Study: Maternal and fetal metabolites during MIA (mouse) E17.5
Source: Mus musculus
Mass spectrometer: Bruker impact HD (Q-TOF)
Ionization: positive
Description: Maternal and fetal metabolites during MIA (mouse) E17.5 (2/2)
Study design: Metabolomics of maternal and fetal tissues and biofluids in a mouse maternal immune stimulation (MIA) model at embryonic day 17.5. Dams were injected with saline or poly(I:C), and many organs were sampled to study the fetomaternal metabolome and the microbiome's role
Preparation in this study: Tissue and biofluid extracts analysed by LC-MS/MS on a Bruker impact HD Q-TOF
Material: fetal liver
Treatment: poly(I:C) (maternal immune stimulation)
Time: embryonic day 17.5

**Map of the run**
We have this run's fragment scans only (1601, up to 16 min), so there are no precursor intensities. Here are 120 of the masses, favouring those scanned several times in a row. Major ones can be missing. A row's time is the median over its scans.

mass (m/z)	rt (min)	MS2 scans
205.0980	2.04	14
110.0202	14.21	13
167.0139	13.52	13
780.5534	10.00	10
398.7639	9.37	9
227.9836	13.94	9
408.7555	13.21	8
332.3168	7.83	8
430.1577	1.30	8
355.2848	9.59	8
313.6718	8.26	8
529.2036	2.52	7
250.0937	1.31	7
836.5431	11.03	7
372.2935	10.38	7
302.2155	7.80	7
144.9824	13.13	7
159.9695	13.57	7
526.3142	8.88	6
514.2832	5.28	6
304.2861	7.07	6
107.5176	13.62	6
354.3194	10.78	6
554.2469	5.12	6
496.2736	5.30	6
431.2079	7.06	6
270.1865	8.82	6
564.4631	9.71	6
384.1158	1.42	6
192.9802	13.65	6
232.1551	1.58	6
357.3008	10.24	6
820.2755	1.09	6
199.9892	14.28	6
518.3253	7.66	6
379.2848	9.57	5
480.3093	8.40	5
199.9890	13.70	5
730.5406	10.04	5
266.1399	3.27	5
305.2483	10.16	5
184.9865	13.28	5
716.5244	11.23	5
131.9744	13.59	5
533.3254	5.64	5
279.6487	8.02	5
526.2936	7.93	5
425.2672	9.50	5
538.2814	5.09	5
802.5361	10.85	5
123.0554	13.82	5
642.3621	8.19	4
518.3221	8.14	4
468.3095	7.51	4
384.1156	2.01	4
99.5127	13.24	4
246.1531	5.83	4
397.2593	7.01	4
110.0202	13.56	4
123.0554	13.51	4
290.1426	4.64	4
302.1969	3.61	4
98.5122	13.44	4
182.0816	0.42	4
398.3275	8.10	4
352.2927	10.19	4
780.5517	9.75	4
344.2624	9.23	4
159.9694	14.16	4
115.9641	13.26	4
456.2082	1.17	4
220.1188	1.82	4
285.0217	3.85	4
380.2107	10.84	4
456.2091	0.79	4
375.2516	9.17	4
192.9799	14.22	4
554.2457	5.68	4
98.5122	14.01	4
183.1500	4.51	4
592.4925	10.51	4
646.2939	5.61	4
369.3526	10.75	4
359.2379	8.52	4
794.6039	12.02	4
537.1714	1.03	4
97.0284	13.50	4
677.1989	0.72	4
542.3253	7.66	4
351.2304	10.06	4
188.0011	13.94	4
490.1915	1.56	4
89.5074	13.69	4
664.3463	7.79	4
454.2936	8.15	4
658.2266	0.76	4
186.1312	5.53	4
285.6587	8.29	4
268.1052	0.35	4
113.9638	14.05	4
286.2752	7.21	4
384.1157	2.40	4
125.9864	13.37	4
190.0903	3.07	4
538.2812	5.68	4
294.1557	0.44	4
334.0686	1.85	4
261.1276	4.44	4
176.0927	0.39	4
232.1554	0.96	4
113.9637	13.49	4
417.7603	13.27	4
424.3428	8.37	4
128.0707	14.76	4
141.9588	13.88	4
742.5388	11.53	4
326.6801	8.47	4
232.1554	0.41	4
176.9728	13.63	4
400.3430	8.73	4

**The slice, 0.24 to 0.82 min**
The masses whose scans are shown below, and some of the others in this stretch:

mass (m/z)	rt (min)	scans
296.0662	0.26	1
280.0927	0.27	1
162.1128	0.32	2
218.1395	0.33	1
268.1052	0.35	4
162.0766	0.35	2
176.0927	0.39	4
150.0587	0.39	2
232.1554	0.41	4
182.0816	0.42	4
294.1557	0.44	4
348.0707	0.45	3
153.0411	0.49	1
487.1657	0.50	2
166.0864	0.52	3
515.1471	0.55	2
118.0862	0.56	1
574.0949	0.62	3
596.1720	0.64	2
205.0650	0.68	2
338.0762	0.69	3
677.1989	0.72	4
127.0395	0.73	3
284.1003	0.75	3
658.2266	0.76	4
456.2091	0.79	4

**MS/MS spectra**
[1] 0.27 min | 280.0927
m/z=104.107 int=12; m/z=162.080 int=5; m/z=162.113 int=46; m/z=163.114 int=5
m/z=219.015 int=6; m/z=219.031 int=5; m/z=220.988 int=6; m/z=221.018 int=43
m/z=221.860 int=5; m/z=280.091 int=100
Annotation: [M+Na]+ of C8H20NO6P; best candidate, uncertain: Glycero-3-phosphocholine, C[N+](C)(C)CCOP(=O)([O-])OCC(O)CO. This scan alone may not settle the call.
Possible structures for C8H20NO6P [M+Na]+ (probability):
- Glycero-3-phosphocholine, C[N+](C)(C)CCOP(=O)([O-])OCC(O)CO: 0.51
- beta-glycerylphosphocholine, C[N+](C)(C)CCOP(=O)([O-])OC(CO)CO: 0.06
- none of these: 0.43
Assigned peaks:
- 104.107 = C5H14NO+
- 162.113 = C7H16NO3+
- 221.018 = C5H11NaO6P+ (C3H9N lost)
- 280.091 = precursor

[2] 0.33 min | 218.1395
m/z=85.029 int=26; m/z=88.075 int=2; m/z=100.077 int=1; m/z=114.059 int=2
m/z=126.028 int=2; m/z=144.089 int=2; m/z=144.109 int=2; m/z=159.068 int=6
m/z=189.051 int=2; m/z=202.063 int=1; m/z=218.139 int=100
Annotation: Composition C10H20NO4+; not identified further.
Assigned peaks:
- 85.029 = C4H5O2+
- 88.075 = C4H10NO+
- 218.139 = precursor

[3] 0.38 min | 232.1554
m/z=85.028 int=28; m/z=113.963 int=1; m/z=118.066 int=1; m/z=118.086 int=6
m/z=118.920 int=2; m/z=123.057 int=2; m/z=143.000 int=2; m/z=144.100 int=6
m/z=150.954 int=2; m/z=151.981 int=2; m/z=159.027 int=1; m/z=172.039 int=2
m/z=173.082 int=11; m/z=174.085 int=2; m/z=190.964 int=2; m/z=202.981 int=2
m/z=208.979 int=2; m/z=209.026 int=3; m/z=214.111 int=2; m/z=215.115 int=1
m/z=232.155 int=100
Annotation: Composition C11H22NO4+; not identified further.
Assigned peaks:
- 85.028 = C4H5O2+
- 118.066 = C8H8N+
- 118.086 = C5H12NO2+
- 173.082 = C8H13O4+ (C3H9N lost)
- 232.155 = precursor

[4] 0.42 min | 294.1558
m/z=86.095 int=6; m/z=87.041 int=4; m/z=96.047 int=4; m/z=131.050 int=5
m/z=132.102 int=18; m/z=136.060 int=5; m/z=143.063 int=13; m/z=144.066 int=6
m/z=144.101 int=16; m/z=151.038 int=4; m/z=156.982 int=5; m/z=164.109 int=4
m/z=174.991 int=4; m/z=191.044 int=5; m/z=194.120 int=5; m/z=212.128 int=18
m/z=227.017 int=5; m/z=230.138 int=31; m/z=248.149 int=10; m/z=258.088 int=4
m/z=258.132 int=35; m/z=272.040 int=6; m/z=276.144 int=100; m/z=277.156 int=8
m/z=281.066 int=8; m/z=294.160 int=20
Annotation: Ion C12H24NO7+, likely [M+H]+ of C12H23NO7; structure open.
Assigned peaks:
- 86.095 = C5H12N+
- 131.050 = C9H7O+
- 132.102 = C6H14NO2+
- 136.060 = C4H10NO4+
- 144.101 = C7H14NO2+
- 151.038 = C8H7O3+
- 212.128 = C11H18NO3+
- 230.138 = C11H20NO4+ (CH2O2 + H2O lost)
- 248.149 = C11H22NO5+ (CH2O2 lost)
- 258.132 = C12H20NO5+ (2 H2O lost)
- 276.144 = C12H22NO6+ (H2O lost)

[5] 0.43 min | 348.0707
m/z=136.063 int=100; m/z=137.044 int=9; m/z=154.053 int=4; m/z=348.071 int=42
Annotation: adenosine 5'-monophosphate, Nc1ncnc2c1ncn2C1OC(COP(=O)(O)O)C(O)C1O or a close isomer (C10H14N5O7P, [M+H]+).
Possible structures for C10H14N5O7P [M+H]+ (probability):
- adenosine 5'-monophosphate, Nc1ncnc2c1ncn2C1OC(COP(=O)(O)O)C(O)C1O: 0.48
- 2'-Adenylic acid, Nc1ncnc2c1ncn2C1OC(CO)C(O)C1OP(=O)(O)O: 0.12
- 3'-AMP, Nc1ncnc2c1ncn2C1OC(CO)C(OP(=O)(O)O)C1O: 0.06
- 7-(5-O-phosphono-ribofuranosyl)-7H-purin-2-amine, N=c1nc2ncn(C3OC(COP(=O)(O)O)C(O)C3O)c2c[nH]1: 0.05
- Nc1ncnc2c1ncn2C1(O)OCC(OCP(=O)(O)O)C1O: 0.04
- none of these: 0.25

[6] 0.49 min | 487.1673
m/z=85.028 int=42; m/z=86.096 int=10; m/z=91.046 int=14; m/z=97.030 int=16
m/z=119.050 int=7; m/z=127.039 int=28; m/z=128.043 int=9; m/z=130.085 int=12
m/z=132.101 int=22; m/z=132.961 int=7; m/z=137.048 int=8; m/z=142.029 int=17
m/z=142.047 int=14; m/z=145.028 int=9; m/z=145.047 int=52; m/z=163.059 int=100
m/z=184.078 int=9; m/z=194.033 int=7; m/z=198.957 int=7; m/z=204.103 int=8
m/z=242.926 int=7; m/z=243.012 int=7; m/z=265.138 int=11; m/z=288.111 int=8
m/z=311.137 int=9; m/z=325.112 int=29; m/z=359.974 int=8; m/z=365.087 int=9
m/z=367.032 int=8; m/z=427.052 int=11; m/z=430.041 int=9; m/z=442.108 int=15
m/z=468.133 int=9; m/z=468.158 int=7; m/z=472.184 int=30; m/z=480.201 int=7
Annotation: Composition C18H31O15+; not identified further.

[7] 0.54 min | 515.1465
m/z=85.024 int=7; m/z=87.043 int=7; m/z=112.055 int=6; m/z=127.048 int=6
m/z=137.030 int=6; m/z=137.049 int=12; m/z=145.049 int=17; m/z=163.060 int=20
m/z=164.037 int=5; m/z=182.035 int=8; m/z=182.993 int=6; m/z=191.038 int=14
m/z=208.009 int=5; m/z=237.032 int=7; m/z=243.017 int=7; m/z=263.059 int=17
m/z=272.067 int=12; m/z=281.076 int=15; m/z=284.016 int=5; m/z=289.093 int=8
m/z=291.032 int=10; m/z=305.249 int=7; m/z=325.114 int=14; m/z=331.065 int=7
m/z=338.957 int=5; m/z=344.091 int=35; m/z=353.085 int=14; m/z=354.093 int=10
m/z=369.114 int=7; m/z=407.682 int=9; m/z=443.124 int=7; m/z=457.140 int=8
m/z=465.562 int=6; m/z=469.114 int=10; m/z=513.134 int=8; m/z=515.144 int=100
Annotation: Neutral losses: C12H20O10 to 191.038. Low-mass fragments fit 87.043 C4H7O2+.

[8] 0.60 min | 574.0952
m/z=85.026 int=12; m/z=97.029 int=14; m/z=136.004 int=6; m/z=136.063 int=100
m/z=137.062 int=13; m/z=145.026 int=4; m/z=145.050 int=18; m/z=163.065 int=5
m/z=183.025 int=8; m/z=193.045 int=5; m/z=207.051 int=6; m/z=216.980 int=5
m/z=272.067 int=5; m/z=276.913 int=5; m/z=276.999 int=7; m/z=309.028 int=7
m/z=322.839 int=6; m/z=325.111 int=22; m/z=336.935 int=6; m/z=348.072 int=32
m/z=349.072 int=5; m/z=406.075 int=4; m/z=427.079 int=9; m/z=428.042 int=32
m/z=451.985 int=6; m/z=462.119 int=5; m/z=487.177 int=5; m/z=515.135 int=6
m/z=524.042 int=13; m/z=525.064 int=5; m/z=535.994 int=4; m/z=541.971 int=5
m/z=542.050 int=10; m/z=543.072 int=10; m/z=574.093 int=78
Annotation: [M+H]+ of C16H25N5O14P2; a weak lead is CC1OC(OP(=O)(O)OP(=O)(O)OCC2OC(n3cnc4c(N)ncnc43)C(O)C2O)C(O)C(O)C1O or something close to it.
Possible structures for C16H25N5O14P2 [M+H]+ (probability):
- CC1OC(OP(=O)(O)OP(=O)(O)OCC2OC(n3cnc4c(N)ncnc43)C(O)C2O)C(O)C(O)C1O: 0.24
- COC1OC(COP(=O)(O)OP(=O)(O)OCC2OC(n3cnc4c(N)ncnc43)C(O)C2O)C(O)C1O: 0.22
- Nc1ncnc2c1ncn2C1OC(COP(=O)(O)OP(=O)(O)C2OC(CO)C(O)C(O)C2O)C(O)C1O: 0.06
- CC(OP(=O)(OCC1OC(n2cnc3c(N)ncnc32)C(O)C1O)OP(=O)(O)O)C(O)C(O)C(O)C=O: 0.04
- none of these: 0.44
Assigned peaks:
- 97.029 = C5H5O2+
- 145.026 = C2H10O5P+
- 183.025 = C3H7N2O7+
- 193.045 = C5H9N2O6+
- 428.042 = C15H16N3O8P2+
- 451.985 = C7H12N5O14P2+
- 574.093 = precursor

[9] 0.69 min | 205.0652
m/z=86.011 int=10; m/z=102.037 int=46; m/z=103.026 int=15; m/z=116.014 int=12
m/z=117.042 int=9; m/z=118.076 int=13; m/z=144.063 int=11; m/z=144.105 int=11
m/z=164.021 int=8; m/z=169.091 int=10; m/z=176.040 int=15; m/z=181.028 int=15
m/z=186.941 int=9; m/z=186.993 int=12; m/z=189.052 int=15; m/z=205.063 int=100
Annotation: Composition C7H13N2O3S+; not identified further. This scan alone may not settle the call.

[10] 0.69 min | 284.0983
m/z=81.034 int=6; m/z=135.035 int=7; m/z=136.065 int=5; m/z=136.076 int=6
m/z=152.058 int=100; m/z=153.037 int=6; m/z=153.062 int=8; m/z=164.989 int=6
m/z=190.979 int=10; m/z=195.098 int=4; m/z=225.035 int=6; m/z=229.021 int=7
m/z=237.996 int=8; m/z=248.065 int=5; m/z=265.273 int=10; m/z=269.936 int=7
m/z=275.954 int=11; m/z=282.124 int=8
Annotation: Ion C10H14N5O5+, likely [M+H]+ of C10H13N5O5; structure open.
Possible structures for C10H13N5O5 [M+H]+ (probability):
- Guanosine, Nc1nc2c(ncn2C2OC(CO)C(O)C2O)c(=O)[nH]1: 0.09
- Nc1nc2c(ncn2C2(O)COC(CO)C2O)c(=O)[nH]1: 0.03
- none of these: 0.88
Assigned peaks:
- 81.034 = C5H5O+
- 136.076 = C8H10NO+

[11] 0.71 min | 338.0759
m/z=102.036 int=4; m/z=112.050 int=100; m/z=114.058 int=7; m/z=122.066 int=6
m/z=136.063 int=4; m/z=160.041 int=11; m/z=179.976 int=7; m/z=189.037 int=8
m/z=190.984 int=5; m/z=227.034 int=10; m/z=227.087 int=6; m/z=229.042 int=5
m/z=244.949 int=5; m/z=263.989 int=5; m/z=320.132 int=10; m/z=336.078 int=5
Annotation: Low-mass fragments fit 112.050 C4H6N3O+.

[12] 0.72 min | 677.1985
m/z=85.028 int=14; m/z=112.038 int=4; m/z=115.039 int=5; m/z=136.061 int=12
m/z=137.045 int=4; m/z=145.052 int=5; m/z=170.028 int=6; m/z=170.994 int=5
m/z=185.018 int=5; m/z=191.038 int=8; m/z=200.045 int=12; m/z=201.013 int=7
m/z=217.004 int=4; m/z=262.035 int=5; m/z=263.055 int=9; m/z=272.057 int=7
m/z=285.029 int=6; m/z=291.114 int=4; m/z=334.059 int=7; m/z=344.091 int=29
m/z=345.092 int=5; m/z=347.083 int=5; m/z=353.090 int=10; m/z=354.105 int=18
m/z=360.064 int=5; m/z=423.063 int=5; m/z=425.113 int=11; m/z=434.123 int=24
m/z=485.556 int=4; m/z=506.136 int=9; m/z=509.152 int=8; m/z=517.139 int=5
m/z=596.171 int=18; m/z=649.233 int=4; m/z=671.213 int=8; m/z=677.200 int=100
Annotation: Neutral losses: C12H20O10 to 353.090. Low-mass fragments fit 115.039 C5H7O3+, 85.028 C4H5O2+.

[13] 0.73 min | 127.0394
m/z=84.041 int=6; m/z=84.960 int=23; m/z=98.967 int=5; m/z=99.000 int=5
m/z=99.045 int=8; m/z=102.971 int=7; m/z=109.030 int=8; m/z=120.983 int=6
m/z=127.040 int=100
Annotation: Likely inorganic or metal-containing ion.

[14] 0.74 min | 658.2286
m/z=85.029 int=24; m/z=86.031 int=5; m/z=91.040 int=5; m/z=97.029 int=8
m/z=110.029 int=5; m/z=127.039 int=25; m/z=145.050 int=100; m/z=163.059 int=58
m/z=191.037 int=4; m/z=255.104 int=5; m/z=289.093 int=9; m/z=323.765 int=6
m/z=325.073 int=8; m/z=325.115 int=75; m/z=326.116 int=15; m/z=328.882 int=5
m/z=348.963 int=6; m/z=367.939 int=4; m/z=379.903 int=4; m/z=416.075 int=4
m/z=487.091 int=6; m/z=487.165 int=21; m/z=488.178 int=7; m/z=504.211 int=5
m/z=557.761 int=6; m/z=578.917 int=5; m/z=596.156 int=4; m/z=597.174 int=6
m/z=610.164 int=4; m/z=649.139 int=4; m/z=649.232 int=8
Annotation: Low-mass fragments fit 91.040 C3H7O3+, 85.029 C4H5O2+.

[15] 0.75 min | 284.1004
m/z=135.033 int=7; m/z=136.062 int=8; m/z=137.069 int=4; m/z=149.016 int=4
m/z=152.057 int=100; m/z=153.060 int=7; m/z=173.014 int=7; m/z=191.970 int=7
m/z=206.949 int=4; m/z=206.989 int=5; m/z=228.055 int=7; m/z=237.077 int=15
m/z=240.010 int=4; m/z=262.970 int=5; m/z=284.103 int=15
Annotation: Ion C10H14N5O5+, likely [M+H]+ of C10H13N5O5; structure open. This scan alone may not settle the call.
Assigned peaks:
- 152.057 = C5H6N5O+

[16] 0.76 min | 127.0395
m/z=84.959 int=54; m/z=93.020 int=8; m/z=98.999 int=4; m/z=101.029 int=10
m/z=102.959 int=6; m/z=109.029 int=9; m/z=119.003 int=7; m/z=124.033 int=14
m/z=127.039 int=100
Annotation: Ion formula probably C6H7O3+.

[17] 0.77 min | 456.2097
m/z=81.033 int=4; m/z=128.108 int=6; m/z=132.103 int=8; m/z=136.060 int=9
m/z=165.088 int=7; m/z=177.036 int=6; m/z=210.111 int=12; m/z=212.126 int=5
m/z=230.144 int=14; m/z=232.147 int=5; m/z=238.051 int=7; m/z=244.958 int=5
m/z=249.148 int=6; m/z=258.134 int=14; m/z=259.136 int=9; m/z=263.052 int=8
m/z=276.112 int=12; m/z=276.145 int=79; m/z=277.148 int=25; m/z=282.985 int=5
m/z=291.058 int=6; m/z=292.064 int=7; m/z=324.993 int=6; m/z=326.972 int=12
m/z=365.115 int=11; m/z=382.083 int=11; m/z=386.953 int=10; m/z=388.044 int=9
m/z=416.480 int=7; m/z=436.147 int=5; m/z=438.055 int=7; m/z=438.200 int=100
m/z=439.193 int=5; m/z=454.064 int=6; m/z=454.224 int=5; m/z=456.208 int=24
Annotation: Ion C18H34NO12+, likely [M+H]+ of C18H33NO12; structure open. This scan alone may not settle the call.
Possible structures for C18H33NO12 [M+H]+ (probability):
- CC(C)CC(NCC1(O)OCC(O)C(OC2OC(CO)C(O)C(O)C2O)C1O)C(=O)O: 0.26
- CC(C)CC(NCC1(O)OC(CO)C(OC2OC(CO)C(O)C(O)C2O)C1O)C(=O)O: 0.16
- none of these: 0.58
Assigned peaks:
- 81.033 = C5H5O+
- 128.108 = C7H14NO+
- 136.060 = C4H10NO4+
- 238.051 = C14H8NO3+
- 249.148 = C15H21O3+
- 258.134 = C12H20NO5+
- 276.145 = C12H22NO6+
- 291.058 = C7H15O12+
- 438.200 = C18H32NO11+ (H2O lost)
- 456.208 = precursor

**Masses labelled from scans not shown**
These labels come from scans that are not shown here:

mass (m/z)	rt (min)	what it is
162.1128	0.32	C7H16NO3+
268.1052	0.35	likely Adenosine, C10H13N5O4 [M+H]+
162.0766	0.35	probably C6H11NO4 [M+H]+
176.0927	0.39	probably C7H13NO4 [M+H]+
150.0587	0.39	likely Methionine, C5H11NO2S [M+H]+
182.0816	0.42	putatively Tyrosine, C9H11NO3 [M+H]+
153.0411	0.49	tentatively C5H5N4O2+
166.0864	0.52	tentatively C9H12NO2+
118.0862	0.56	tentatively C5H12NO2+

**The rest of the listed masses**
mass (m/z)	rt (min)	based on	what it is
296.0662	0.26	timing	probably [M+K]+ of the molecule that gives 280.0927 (tentatively Glycero-3-phosphocholine)
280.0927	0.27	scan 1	tentatively Glycero-3-phosphocholine, C8H20NO6P [M+Na]+
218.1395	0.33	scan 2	C10H20NO4+
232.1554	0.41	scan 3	C11H22NO4+
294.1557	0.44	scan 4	probably C12H23NO7 [M+H]+
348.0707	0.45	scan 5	adenosine 5'-monophosphate or an isomer, C10H14N5O7P [M+H]+
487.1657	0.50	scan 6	probably C18H31O15+
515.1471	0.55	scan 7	unassigned
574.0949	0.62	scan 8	tentatively CC1OC(OP(=O)(O)OP(=O)(O)OCC2OC(n3cnc4c(N)ncnc43)C(O)C2O)C(O)C(O)C1O or an isomer, C16H25N5O14P2 [M+H]+
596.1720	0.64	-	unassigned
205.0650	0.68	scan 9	probably C7H13N2O3S+
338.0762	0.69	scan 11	unassigned
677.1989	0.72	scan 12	unassigned
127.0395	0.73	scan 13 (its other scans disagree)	probably an inorganic or metal-containing ion
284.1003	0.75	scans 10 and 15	probably C10H13N5O5 [M+H]+
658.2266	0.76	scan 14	unassigned
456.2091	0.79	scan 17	probably C18H33NO12 [M+H]+

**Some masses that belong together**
- At 0.27 min, 2 masses probably come from one molecule, tentatively Glycero-3-phosphocholine (C8H20NO6P): 280.0927 [M+Na]+ and 296.0662 [M+K]+.